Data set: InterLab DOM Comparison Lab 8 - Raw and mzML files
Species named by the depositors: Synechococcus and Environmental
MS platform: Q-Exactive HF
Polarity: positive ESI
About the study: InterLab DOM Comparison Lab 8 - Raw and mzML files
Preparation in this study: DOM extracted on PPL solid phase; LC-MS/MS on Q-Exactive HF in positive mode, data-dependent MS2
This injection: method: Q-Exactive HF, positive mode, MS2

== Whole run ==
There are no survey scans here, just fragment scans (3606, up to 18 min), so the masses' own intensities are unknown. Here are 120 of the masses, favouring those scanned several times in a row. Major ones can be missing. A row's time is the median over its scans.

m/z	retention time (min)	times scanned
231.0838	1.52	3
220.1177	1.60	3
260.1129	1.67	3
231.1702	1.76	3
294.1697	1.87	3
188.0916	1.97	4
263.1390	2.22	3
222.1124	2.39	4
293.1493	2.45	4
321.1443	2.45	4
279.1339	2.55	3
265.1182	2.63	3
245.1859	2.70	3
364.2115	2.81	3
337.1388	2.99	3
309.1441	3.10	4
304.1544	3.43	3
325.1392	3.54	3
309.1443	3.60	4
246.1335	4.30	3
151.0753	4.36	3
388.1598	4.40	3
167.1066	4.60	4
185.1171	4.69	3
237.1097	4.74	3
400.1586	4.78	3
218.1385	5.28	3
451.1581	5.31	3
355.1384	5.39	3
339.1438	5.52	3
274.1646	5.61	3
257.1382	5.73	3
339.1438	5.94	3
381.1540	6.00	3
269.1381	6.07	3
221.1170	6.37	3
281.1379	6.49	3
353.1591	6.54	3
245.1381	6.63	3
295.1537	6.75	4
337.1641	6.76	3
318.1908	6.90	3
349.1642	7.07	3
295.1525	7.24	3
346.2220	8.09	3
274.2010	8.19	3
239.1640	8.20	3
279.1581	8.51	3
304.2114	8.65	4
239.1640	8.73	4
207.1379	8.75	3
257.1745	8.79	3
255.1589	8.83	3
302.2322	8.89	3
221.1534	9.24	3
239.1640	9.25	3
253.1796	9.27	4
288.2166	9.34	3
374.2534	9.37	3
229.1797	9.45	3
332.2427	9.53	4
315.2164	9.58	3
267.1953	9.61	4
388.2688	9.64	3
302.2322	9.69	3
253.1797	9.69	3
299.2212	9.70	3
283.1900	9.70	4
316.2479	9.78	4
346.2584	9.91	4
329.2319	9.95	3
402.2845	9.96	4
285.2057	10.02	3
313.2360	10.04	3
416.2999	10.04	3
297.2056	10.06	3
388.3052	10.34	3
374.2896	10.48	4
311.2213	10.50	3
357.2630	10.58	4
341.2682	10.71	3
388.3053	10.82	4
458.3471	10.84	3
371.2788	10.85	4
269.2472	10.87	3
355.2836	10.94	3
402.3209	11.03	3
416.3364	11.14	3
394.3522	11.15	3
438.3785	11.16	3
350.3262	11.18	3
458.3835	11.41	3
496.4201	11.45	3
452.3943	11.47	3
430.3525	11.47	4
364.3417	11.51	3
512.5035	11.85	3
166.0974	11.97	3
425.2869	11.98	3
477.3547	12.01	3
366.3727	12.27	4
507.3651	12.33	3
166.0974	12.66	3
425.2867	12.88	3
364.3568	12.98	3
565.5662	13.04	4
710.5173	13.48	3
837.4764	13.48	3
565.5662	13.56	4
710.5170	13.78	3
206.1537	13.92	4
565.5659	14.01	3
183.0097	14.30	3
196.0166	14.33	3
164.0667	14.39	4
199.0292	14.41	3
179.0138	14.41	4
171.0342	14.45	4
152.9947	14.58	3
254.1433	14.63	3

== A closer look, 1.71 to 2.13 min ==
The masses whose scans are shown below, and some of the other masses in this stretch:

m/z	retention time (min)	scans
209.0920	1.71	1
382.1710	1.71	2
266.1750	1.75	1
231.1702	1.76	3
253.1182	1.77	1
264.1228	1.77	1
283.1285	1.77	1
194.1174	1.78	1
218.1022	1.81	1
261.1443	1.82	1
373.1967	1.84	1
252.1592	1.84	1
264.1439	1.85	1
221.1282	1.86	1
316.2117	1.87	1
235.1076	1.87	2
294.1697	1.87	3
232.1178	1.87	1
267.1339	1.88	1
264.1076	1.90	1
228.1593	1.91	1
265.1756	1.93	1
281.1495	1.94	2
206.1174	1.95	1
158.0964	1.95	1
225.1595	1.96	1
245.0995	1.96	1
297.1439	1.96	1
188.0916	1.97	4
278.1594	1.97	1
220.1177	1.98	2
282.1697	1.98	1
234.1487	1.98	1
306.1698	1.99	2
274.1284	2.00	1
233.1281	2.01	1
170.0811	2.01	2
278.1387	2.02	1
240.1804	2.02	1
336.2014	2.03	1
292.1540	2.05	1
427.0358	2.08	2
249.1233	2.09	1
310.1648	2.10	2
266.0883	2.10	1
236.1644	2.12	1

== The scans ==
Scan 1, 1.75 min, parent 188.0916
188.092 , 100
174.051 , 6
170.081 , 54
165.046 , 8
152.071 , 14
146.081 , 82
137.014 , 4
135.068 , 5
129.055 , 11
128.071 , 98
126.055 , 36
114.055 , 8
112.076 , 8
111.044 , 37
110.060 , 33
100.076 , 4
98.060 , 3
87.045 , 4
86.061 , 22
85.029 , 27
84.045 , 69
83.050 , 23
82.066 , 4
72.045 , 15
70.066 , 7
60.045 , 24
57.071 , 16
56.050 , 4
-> The ion is C8H14NO4+. Class: Organooxygen compounds. Possibly formed in the source.
Peak assignments:
m/z 56.050 C3H6N+
m/z 57.071 C4H9+
m/z 60.045 C2H6NO+
m/z 70.066 C4H8N+
m/z 72.045 C3H6NO+
m/z 82.066 C5H8N+
m/z 83.050 C5H7O+
m/z 84.045 C4H6NO+
m/z 85.029 C4H5O2+
m/z 86.061 C4H8NO+
m/z 87.045 C4H7O2+
m/z 100.076 C5H10NO+ (C3H4O3 lost)
m/z 110.060 C6H8NO+ (C2H6O3 lost)
m/z 111.044 C6H7O2+ (C2H7NO2 lost)
m/z 112.076 C6H10NO+ (C2H4O3 lost)
m/z 114.055 C5H8NO2+ (C3H6O2 lost)
m/z 126.055 C6H8NO2+ (C2H6O2 lost)
m/z 128.071 C6H10NO2+ (C2H4O2 lost)
m/z 129.055 C6H9O3+ (C2H5NO lost)
m/z 146.081 C6H12NO3+ (C2H2O lost)
m/z 152.071 C8H10NO2+ (2 H2O lost)
m/z 170.081 C8H12NO3+ (H2O lost)
m/z 188.092 precursor

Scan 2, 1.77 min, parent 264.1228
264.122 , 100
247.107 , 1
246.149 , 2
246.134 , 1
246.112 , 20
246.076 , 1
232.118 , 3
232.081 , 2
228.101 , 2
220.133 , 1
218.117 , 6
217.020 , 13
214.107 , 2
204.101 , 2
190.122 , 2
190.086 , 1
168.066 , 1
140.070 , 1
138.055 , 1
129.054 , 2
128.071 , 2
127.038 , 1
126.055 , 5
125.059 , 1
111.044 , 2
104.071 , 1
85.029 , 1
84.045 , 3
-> The ion is C14H18NO4+.
Peak assignments:
m/z 84.045 C4H6NO+
m/z 85.029 C4H5O2+
m/z 104.071 C4H10NO2+
m/z 111.044 C6H7O2+
m/z 125.059 C7H9O2+
m/z 126.055 C6H8NO2+
m/z 127.038 C6H7O3+
m/z 128.071 C6H10NO2+
m/z 129.054 C6H9O3+
m/z 138.055 C7H8NO2+
m/z 140.070 C7H10NO2+
m/z 168.066 C8H10NO3+ (C6H8O lost)
m/z 190.086 C11H12NO2+ (C3H6O2 lost)
m/z 190.122 C12H16NO+ (C2H2O3 lost)
m/z 214.107 C10H16NO4+ (C4H2 lost)
m/z 218.117 C13H16NO2+ (CH2O2 lost)
m/z 220.133 C13H18NO2+ (CO2 lost)
m/z 228.101 C14H14NO2+ (2 H2O lost)
m/z 246.112 C14H16NO3+ (H2O lost)
m/z 264.122 precursor

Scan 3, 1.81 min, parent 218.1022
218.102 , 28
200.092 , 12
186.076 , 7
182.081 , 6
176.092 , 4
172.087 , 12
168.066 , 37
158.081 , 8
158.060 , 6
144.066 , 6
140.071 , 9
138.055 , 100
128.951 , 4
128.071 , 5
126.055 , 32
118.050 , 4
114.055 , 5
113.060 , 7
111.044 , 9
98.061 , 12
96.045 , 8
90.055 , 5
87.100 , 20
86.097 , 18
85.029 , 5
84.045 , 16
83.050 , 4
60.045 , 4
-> The ion is C9H16NO5+. Class: Organooxygen compounds.
Peak assignments:
m/z 60.045 C2H6NO+
m/z 84.045 C4H6NO+
m/z 85.029 C4H5O2+
m/z 86.097 C5H12N+
m/z 90.055 C3H8NO2+
m/z 96.045 C5H6NO+
m/z 98.061 C5H8NO+
m/z 111.044 C6H7O2+
m/z 113.060 C6H9O2+
m/z 114.055 C5H8NO2+
m/z 126.055 C6H8NO2+ (C3H8O3 lost)
m/z 128.071 C6H10NO2+ (C3H6O3 lost)
m/z 138.055 C7H8NO2+
m/z 140.071 C7H10NO2+ (C2H6O3 lost)
m/z 144.066 C6H10NO3+ (C3H6O2 lost)
m/z 158.081 C7H12NO3+ (C2H4O2 lost)
m/z 168.066 C8H10NO3+
m/z 176.092 C7H14NO4+ (C2H2O lost)
m/z 182.081 C9H12NO3+ (2 H2O lost)
m/z 186.076 C8H12NO4+ (CH4O lost)
m/z 200.092 C9H14NO4+ (H2O lost)
m/z 218.102 precursor

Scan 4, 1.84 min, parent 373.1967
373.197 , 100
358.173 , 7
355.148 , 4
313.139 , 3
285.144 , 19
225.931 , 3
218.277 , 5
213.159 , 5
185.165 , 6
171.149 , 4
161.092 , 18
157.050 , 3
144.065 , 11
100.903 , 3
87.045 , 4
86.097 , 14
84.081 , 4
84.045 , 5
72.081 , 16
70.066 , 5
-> Formula candidates: C17H29N2O7+ 0.62. If C17H29N2O7+: fragments: 313.139 C14H21N2O6+, 285.144 C13H21N2O5+, 213.159 C11H21N2O2+, 185.165 C10H21N2O+, 171.149 C9H19N2O+, 161.092 C6H13N2O3+, 157.050 C7H9O4+, 144.065 C6H10NO3+, 87.045 C4H7O2+, 86.097 C5H12N+, 84.081 C5H10N+, 84.045 C4H6NO+, 72.081 C4H10N+, 70.066 C4H8N+. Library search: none.

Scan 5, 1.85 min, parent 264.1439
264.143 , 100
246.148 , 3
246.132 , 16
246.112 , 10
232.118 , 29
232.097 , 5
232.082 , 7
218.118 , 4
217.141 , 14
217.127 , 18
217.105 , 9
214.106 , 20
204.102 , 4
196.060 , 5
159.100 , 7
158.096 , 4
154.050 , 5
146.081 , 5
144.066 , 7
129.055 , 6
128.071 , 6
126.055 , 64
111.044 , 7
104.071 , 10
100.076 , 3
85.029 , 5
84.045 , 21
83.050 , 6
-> C11H22NO6+; most likely C11H21NO6 as [M+H]+. No structure assigned.
Peak assignments:
m/z 83.050 C5H7O+
m/z 84.045 C4H6NO+
m/z 85.029 C4H5O2+
m/z 100.076 C5H10NO+
m/z 104.071 C4H10NO2+
m/z 111.044 C6H7O2+
m/z 126.055 C6H8NO2+
m/z 128.071 C6H10NO2+
m/z 129.055 C6H9O3+
m/z 144.066 C6H10NO3+
m/z 146.081 C6H12NO3+
m/z 232.118 C10H18NO5+ (CH4O lost)
m/z 264.143 precursor

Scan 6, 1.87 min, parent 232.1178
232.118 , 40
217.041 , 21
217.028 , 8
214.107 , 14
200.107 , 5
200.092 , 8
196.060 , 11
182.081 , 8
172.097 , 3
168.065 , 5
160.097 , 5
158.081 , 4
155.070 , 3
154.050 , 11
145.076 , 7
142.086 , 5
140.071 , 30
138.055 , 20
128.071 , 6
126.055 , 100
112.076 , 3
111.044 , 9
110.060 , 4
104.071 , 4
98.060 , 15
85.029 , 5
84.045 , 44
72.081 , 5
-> The ion is C10H18NO5+.
Peak assignments:
m/z 72.081 C4H10N+
m/z 84.045 C4H6NO+
m/z 85.029 C4H5O2+
m/z 98.060 C5H8NO+
m/z 110.060 C6H8NO+
m/z 111.044 C6H7O2+
m/z 126.055 C6H8NO2+
m/z 128.071 C6H10NO2+
m/z 138.055 C7H8NO2+
m/z 140.071 C7H10NO2+ (C3H8O3 lost)
m/z 142.086 C7H12NO2+ (C3H6O3 lost)
m/z 154.050 C7H8NO3+
m/z 158.081 C7H12NO3+ (C3H6O2 lost)
m/z 160.097 C7H14NO3+ (C3H4O2 lost)
m/z 168.065 C8H10NO3+
m/z 182.081 C9H12NO3+
m/z 200.092 C9H14NO4+ (CH4O lost)
m/z 214.107 C10H16NO4+ (H2O lost)
m/z 232.118 precursor

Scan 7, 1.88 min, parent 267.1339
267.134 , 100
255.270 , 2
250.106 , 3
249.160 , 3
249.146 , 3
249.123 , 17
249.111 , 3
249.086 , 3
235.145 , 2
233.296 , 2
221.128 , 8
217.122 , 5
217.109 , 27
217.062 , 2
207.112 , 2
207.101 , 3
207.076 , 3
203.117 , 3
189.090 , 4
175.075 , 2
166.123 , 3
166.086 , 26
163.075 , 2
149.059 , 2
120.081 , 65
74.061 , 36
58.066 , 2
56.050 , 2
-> [M+H]+ of C13H18N2O4; probably H-Thr-Phe-OH, CC(O)C(N)C(=O)NC(Cc1ccccc1)C(=O)O or a near isomer.
Peak assignments:
m/z 74.061 C3H8NO+
m/z 120.081 C8H10N+
m/z 166.086 C9H12NO2+
m/z 166.123 C10H16NO+
m/z 189.090 C12H13O2+ (CH6N2O2 lost)
m/z 207.076 C10H11N2O3+ (C3H8O lost)
m/z 207.101 C12H15O3+ (CH4N2O lost)
m/z 221.128 C12H17N2O2+ (CH2O2 lost)
m/z 249.123 C13H17N2O3+ (H2O lost)
m/z 267.134 precursor

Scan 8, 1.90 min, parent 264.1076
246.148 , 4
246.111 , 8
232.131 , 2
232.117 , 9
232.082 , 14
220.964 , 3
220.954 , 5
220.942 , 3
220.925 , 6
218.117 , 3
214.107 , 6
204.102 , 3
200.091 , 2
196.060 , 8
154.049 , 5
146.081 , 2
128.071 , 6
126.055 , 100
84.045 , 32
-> C10H18NO7+; most likely C10H17NO7 as [M+H]+. No structure assigned.
Peak assignments:
m/z 84.045 C4H6NO+
m/z 126.055 C6H8NO2+
m/z 128.071 C6H10NO2+
m/z 154.049 C7H8NO3+
m/z 196.060 C9H10NO4+
m/z 232.082 C9H14NO6+ (CH4O lost)

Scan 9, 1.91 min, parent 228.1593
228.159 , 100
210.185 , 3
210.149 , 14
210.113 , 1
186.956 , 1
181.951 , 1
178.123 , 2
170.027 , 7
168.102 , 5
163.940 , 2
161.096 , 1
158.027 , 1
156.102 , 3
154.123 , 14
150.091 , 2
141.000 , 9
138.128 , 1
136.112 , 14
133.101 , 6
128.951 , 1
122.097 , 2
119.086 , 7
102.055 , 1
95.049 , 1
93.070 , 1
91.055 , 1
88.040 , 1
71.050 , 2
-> C12H22NO3+; most likely C12H21NO3 as [M+H]+. No structure assigned.
Peak assignments:
m/z 71.050 C4H7O+
m/z 88.040 C3H6NO2+
m/z 91.055 C7H7+
m/z 93.070 C7H9+
m/z 95.049 C6H7O+
m/z 102.055 C4H8NO2+
m/z 119.086 C9H11+
m/z 122.097 C8H12N+
m/z 133.101 C10H13+
m/z 136.112 C9H14N+ (C3H8O3 lost)
m/z 138.128 C9H16N+ (C3H6O3 lost)
m/z 150.091 C9H12NO+
m/z 154.123 C9H16NO+ (C3H6O2 lost)
m/z 156.102 C8H14NO2+ (C4H8O lost)
m/z 161.096 C11H13O+
m/z 168.102 C9H14NO2+ (C3H8O lost)
m/z 178.123 C11H16NO+
m/z 210.149 C12H20NO2+ (H2O lost)
m/z 228.159 precursor

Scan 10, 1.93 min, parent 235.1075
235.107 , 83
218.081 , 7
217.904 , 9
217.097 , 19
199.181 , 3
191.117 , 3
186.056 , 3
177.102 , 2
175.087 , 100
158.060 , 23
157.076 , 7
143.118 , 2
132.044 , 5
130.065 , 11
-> C12H15N2O3+; most likely C12H14N2O3 as [M+H]+. No structure assigned.
Possible structures for C12H14N2O3 [M+H]+ (probability):
COC(=O)C(N)CC1C(=O)Nc2ccccc21 (in silico), p=0.15
COC(=O)CC1c2ccccc2NC(=O)C1N, p=0.05
COC(=O)C1CC2c3ccccc3NOC2N1, p=0.05
COC(=O)C1CC2(O)c3ccccc3NC2N1, p=0.05
none of these, p=0.70
Peak assignments:
m/z 130.065 C9H8N+
m/z 132.044 C8H6NO+
m/z 157.076 C10H9N2+ (C2H6O3 lost)
m/z 158.060 C10H8NO+ (C2H7NO2 lost)
m/z 175.087 C10H11N2O+ (C2H4O2 lost)
m/z 217.097 C12H13N2O2+ (H2O lost)
m/z 218.081 C12H12NO3+ (NH3 lost)
m/z 235.107 precursor

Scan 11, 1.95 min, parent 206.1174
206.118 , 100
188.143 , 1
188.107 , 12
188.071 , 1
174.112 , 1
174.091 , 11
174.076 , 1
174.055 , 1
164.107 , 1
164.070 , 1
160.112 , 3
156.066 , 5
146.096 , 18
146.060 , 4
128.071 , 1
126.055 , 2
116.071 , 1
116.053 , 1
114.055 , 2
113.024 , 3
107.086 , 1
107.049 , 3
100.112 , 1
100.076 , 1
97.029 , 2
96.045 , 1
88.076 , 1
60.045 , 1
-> The ion is C12H16NO2+.
Peak assignments:
m/z 60.045 C2H6NO+
m/z 88.076 C4H10NO+
m/z 96.045 C5H6NO+
m/z 97.029 C5H5O2+
m/z 100.076 C5H10NO+
m/z 107.049 C7H7O+ (C5H9NO lost)
m/z 107.086 C8H11+ (C4H5NO2 lost)
m/z 114.055 C5H8NO2+ (C7H8 lost)
m/z 116.071 C5H10NO2+ (C7H6 lost)
m/z 126.055 C6H8NO2+ (C6H8 lost)
m/z 128.071 C6H10NO2+ (C6H6 lost)
m/z 146.060 C9H8NO+ (C3H8O lost)
m/z 146.096 C10H12N+ (C2H4O2 lost)
m/z 160.112 C11H14N+ (CH2O2 lost)
m/z 164.070 C9H10NO2+ (C3H6 lost)
m/z 164.107 C10H14NO+ (C2H2O lost)
m/z 174.091 C11H12NO+ (CH4O lost)
m/z 188.107 C12H14NO+ (H2O lost)
m/z 206.118 precursor

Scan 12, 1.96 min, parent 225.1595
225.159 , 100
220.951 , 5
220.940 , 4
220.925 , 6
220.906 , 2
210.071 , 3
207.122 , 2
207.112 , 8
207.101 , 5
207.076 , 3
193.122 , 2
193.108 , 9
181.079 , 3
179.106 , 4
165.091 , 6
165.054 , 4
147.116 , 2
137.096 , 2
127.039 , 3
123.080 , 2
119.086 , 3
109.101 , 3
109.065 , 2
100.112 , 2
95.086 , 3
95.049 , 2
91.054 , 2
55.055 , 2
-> Ion formula probably C12H21N2O2+. Another ion of the same compound would help confirm this.

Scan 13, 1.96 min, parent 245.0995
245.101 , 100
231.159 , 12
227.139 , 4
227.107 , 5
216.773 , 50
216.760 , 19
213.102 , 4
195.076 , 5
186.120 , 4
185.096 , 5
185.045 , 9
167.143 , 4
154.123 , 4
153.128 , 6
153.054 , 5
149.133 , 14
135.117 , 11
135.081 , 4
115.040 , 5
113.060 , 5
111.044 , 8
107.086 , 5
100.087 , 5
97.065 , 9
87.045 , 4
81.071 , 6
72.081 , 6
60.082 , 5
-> Fragments with one fitting formula: 135.081 C9H11O+, 107.086 C8H11+, 100.087 C4H10N3+. No confident formula. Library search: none.

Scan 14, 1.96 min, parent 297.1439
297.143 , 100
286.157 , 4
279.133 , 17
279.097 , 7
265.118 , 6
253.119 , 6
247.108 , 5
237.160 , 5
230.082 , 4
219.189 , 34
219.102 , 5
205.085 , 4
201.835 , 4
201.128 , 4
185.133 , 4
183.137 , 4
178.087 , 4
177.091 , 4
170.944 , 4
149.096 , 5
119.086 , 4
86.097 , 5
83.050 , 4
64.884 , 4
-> Precursor loses H2O to 279.133, CH4O to 265.118. Fragments with one fitting formula: 149.096 C10H13O+, 119.086 C9H11+, 86.097 C5H12N+. No confident formula. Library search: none.

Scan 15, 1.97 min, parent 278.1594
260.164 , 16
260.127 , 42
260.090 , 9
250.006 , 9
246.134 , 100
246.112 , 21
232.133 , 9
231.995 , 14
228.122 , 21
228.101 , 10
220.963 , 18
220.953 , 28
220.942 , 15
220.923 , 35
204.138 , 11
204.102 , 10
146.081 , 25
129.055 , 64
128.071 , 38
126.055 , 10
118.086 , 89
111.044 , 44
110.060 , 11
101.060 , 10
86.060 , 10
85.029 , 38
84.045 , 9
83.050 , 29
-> C12H24NO6+; most likely C12H23NO6 as [M+H]+. No structure assigned.
Peak assignments:
m/z 83.050 C5H7O+
m/z 84.045 C4H6NO+
m/z 85.029 C4H5O2+
m/z 86.060 C4H8NO+
m/z 101.060 C5H9O2+
m/z 110.060 C6H8NO+
m/z 111.044 C6H7O2+
m/z 118.086 C5H12NO2+
m/z 126.055 C6H8NO2+
m/z 128.071 C6H10NO2+
m/z 129.055 C6H9O3+
m/z 146.081 C6H12NO3+
m/z 246.134 C11H20NO5+ (CH4O lost)

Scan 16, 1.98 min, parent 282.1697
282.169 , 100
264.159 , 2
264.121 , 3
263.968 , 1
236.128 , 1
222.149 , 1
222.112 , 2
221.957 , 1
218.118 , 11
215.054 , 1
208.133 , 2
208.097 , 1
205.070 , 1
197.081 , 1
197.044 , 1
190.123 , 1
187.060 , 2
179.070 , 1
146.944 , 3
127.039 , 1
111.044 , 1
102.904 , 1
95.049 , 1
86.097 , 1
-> The ion is C15H24NO4+.
Peak assignments:
m/z 86.097 C5H12N+
m/z 95.049 C6H7O+
m/z 111.044 C6H7O2+
m/z 127.039 C6H7O3+
m/z 179.070 C10H11O3+
m/z 190.123 C12H16NO+ (C3H8O3 lost)
m/z 197.081 C10H13O4+ (C5H11N lost)
m/z 208.097 C11H14NO3+ (C4H10O lost)
m/z 208.133 C12H18NO2+ (C3H6O2 lost)
m/z 218.118 C13H16NO2+
m/z 222.112 C12H16NO3+ (C3H8O lost)
m/z 222.149 C13H20NO2+ (C2H4O2 lost)
m/z 236.128 C13H18NO3+ (C2H6O lost)
m/z 282.169 precursor

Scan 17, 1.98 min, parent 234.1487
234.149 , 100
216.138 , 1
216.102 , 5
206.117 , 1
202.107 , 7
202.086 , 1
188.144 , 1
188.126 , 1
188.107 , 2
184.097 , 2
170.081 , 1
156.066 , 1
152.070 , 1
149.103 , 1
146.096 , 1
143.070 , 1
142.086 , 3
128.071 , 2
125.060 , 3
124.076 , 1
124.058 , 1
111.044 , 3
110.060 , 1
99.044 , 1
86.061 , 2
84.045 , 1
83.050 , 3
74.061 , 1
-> Ion formula probably C14H20NO2+.
Peak assignments:
m/z 74.061 C3H8NO+
m/z 83.050 C5H7O+
m/z 84.045 C4H6NO+
m/z 86.061 C4H8NO+
m/z 99.044 C5H7O2+
m/z 110.060 C6H8NO+
m/z 111.044 C6H7O2+
m/z 124.076 C7H10NO+
m/z 125.060 C7H9O2+
m/z 128.071 C6H10NO2+
m/z 142.086 C7H12NO2+ (C7H8 lost)
m/z 146.096 C10H12N+ (C4H8O2 lost)
m/z 152.070 C8H10NO2+ (C6H10 lost)
m/z 188.107 C12H14NO+ (C2H6O lost)
m/z 188.144 C13H18N+ (CH2O2 lost)
m/z 206.117 C12H16NO2+ (C2H4 lost)
m/z 216.138 C14H18NO+ (H2O lost)
m/z 234.149 precursor

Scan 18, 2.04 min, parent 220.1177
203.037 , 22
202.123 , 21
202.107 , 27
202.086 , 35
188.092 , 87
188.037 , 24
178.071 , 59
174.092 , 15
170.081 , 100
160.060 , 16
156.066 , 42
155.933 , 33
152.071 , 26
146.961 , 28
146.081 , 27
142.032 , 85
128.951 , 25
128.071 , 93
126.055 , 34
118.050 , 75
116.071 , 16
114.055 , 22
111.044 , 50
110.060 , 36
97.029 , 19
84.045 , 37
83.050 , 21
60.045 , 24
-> C9H18NO5+; most likely C9H17NO5 as [M+H]+. No structure assigned. Class: Organooxygen compounds.
Peak assignments:
m/z 60.045 C2H6NO+
m/z 83.050 C5H7O+
m/z 84.045 C4H6NO+
m/z 97.029 C5H5O2+
m/z 110.060 C6H8NO+
m/z 111.044 C6H7O2+
m/z 114.055 C5H8NO2+
m/z 116.071 C5H10NO2+
m/z 118.050 C4H8NO3+
m/z 126.055 C6H8NO2+
m/z 128.071 C6H10NO2+ (C3H8O3 lost)
m/z 146.081 C6H12NO3+ (C3H6O2 lost)
m/z 152.071 C8H10NO2+
m/z 156.066 C7H10NO3+
m/z 160.060 C6H10NO4+ (C3H8O lost)
m/z 170.081 C8H12NO3+
m/z 178.071 C6H12NO5+ (C3H6 lost)
m/z 188.092 C8H14NO4+ (CH4O lost)
m/z 202.107 C9H16NO4+ (H2O lost)

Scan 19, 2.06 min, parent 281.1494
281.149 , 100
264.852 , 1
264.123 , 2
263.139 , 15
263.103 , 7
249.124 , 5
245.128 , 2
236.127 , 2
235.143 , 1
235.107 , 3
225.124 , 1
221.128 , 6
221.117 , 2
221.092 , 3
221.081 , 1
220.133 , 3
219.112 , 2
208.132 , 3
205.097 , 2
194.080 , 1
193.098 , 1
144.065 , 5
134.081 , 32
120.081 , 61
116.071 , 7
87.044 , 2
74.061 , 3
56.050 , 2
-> C14H21N2O4+; most likely C14H20N2O4 as [M+H]+. No structure assigned.
Possible structures for C14H20N2O4 [M+H]+ (probability):
COC(=O)C(NC(=O)C(N)Cc1ccccc1)C(C)O (in silico), p=0.21
none of these, p=0.79
Peak assignments:
m/z 74.061 C3H8NO+
m/z 116.071 C5H10NO2+
m/z 120.081 C8H10N+
m/z 134.081 C5H12NO3+
m/z 144.065 C6H10NO3+
m/z 221.092 C11H13N2O3+ (C3H8O lost)
m/z 221.128 C12H17N2O2+ (C2H4O2 lost)
m/z 249.124 C13H17N2O3+ (CH4O lost)
m/z 263.139 C14H19N2O3+ (H2O lost)
m/z 281.149 precursor

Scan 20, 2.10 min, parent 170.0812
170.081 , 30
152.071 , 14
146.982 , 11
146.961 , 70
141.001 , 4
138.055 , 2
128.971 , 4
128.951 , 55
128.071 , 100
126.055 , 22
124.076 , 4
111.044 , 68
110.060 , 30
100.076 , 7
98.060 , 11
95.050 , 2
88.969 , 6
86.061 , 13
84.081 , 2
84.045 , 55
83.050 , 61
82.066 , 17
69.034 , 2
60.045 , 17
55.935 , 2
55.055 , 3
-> The ion is C8H12NO3+. Possibly formed in the source.
Peak assignments:
m/z 60.045 C2H6NO+
m/z 82.066 C5H8N+ (C3H4O3 lost)
m/z 83.050 C5H7O+ (C3H5NO2 lost)
m/z 84.045 C4H6NO+ (C4H6O2 lost)
m/z 86.061 C4H8NO+ (C4H4O2 lost)
m/z 98.060 C5H8NO+ (C3H4O2 lost)
m/z 100.076 C5H10NO+ (C3H2O2 lost)
m/z 110.060 C6H8NO+ (C2H4O2 lost)
m/z 111.044 C6H7O2+ (C2H5NO lost)
m/z 124.076 C7H10NO+ (CH2O2 lost)
m/z 126.055 C6H8NO2+ (C2H4O lost)
m/z 128.071 C6H10NO2+ (C2H2O lost)
m/z 152.071 C8H10NO2+ (H2O lost)
m/z 170.081 precursor

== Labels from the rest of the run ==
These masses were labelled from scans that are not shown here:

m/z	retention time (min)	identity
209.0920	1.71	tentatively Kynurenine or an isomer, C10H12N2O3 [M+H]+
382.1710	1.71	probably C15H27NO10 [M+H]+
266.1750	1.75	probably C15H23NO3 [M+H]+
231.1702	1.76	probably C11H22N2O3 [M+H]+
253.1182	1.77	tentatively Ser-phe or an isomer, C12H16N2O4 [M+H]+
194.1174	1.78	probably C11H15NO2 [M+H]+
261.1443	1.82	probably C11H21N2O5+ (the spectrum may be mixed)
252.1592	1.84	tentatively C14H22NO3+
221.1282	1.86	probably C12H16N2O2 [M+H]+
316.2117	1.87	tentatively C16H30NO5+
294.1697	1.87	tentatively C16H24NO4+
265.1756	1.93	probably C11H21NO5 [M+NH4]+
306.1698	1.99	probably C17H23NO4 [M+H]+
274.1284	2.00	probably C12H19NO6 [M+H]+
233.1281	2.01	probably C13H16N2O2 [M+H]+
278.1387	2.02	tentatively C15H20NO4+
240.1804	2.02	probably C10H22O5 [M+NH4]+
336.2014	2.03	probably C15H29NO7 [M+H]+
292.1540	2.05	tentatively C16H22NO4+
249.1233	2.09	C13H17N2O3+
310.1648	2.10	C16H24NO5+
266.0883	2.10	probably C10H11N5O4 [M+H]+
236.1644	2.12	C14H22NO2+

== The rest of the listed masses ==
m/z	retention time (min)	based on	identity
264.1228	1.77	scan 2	C14H18NO4+
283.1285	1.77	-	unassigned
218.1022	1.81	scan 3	C9H16NO5+
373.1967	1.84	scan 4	unassigned
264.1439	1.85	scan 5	probably C11H21NO6 [M+H]+
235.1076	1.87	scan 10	probably C12H14N2O3 [M+H]+
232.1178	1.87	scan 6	C10H18NO5+
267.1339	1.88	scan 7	likely H-Thr-Phe-OH or an isomer, C13H18N2O4 [M+H]+
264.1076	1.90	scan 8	probably C10H17NO7 [M+H]+
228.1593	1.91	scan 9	probably C12H21NO3 [M+H]+
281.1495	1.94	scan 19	probably C14H20N2O4 [M+H]+
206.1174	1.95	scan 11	C12H16NO2+
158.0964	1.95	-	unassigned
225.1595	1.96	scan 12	tentatively C12H21N2O2+
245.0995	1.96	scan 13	unassigned
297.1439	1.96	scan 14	unassigned
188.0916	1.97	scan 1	C8H14NO4+
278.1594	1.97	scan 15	probably C12H23NO6 [M+H]+
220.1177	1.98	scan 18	probably C9H17NO5 [M+H]+
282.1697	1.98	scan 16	C15H24NO4+
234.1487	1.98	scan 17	tentatively C14H20NO2+
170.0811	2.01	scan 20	C8H12NO3+
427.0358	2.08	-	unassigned